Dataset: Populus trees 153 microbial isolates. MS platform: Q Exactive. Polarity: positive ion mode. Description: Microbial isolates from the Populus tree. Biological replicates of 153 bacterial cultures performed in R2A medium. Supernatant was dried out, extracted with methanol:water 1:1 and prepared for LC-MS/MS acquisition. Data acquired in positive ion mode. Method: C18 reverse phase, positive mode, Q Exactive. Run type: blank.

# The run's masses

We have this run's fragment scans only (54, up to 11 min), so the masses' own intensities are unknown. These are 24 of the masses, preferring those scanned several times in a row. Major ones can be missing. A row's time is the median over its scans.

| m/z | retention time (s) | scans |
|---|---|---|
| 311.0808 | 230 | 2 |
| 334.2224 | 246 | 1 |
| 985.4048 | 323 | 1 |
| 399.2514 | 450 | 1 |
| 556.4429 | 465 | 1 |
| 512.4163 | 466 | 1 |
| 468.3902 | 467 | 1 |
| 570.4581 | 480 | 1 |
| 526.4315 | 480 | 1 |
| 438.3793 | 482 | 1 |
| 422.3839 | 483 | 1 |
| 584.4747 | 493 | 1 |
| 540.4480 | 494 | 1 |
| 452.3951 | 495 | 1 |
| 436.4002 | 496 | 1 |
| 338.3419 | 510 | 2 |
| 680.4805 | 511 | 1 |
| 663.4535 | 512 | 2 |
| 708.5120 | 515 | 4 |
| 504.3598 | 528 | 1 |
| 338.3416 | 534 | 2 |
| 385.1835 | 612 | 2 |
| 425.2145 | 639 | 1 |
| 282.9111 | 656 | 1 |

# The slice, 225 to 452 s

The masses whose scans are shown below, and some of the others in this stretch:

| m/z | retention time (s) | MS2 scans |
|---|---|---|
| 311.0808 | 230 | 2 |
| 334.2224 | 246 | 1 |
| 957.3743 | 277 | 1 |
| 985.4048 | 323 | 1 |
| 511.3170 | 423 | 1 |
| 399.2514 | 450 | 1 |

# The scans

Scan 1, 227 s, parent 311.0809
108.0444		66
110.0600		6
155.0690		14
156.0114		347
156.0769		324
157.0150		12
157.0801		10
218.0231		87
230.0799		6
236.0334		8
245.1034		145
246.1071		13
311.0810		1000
C12H14N4O4S, seen as [M+H]+. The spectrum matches Sulfadimethoxine, COc1cc(NS(=O)(=O)c2ccc(N)cc2)nc(OC)n1 (MSI level 2).
Annotated peaks: 108.0444 = C6H6NO+ | 156.0114 = C6H6NO2S+ (piece *S(=O)(=O)c1ccc(N)cc1) | 156.0769 = C6H10N3O2+ (piece *Nc1cc(OC)nc(OC)n1) | 218.0231 = C6H8N3O4S+ (piece *S(=O)(=O)Nc1cc(OC)nc(OC)n1) | 245.1034 = C12H13N4O2+ | 311.0810 = precursor

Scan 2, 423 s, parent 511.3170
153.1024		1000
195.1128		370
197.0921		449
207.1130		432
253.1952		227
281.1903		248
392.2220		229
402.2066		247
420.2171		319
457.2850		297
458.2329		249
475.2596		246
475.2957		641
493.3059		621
Composition C30H43N2O5+; not identified further.
Annotated peaks: 153.1024 = C8H13N2O+ | 195.1128 = C10H15N2O2+ | 197.0921 = C9H13N2O3+ | 207.1130 = C11H15N2O2+ | 253.1952 = C19H25+ | 281.1903 = C20H25O+ | 392.2220 = C25H30NO3+ | 457.2850 = C30H37N2O2+ | 475.2957 = C30H39N2O3+ | 493.3059 = C30H41N2O4+

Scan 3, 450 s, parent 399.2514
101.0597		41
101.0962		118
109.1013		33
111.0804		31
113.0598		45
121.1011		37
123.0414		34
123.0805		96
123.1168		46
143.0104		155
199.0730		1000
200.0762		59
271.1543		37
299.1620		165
[M+H]+ of C18H39O7P. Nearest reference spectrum Tri(butoxyethyl)phosphate, CCCCOCCOP(=O)(OCCOCCCC)OCCOCCCC; the fit is partial, so an isomer is as likely.
Annotated peaks: 143.0104 = C2H8O5P+ | 199.0730 = C6H16O5P+ | 299.1620 = C12H28O6P+

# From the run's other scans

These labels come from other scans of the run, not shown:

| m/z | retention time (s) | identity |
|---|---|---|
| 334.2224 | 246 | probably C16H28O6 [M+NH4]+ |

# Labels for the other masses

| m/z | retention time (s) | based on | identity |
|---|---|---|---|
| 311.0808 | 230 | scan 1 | putatively Sulfadimethoxine, C12H14N4O4S [M+H]+, often an added standard |
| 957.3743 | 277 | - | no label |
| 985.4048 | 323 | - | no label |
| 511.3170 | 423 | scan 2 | C30H43N2O5+ |
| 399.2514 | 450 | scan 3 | tentatively Tri(butoxyethyl)phosphate or an isomer, C18H39O7P [M+H]+, usually a lab contaminant |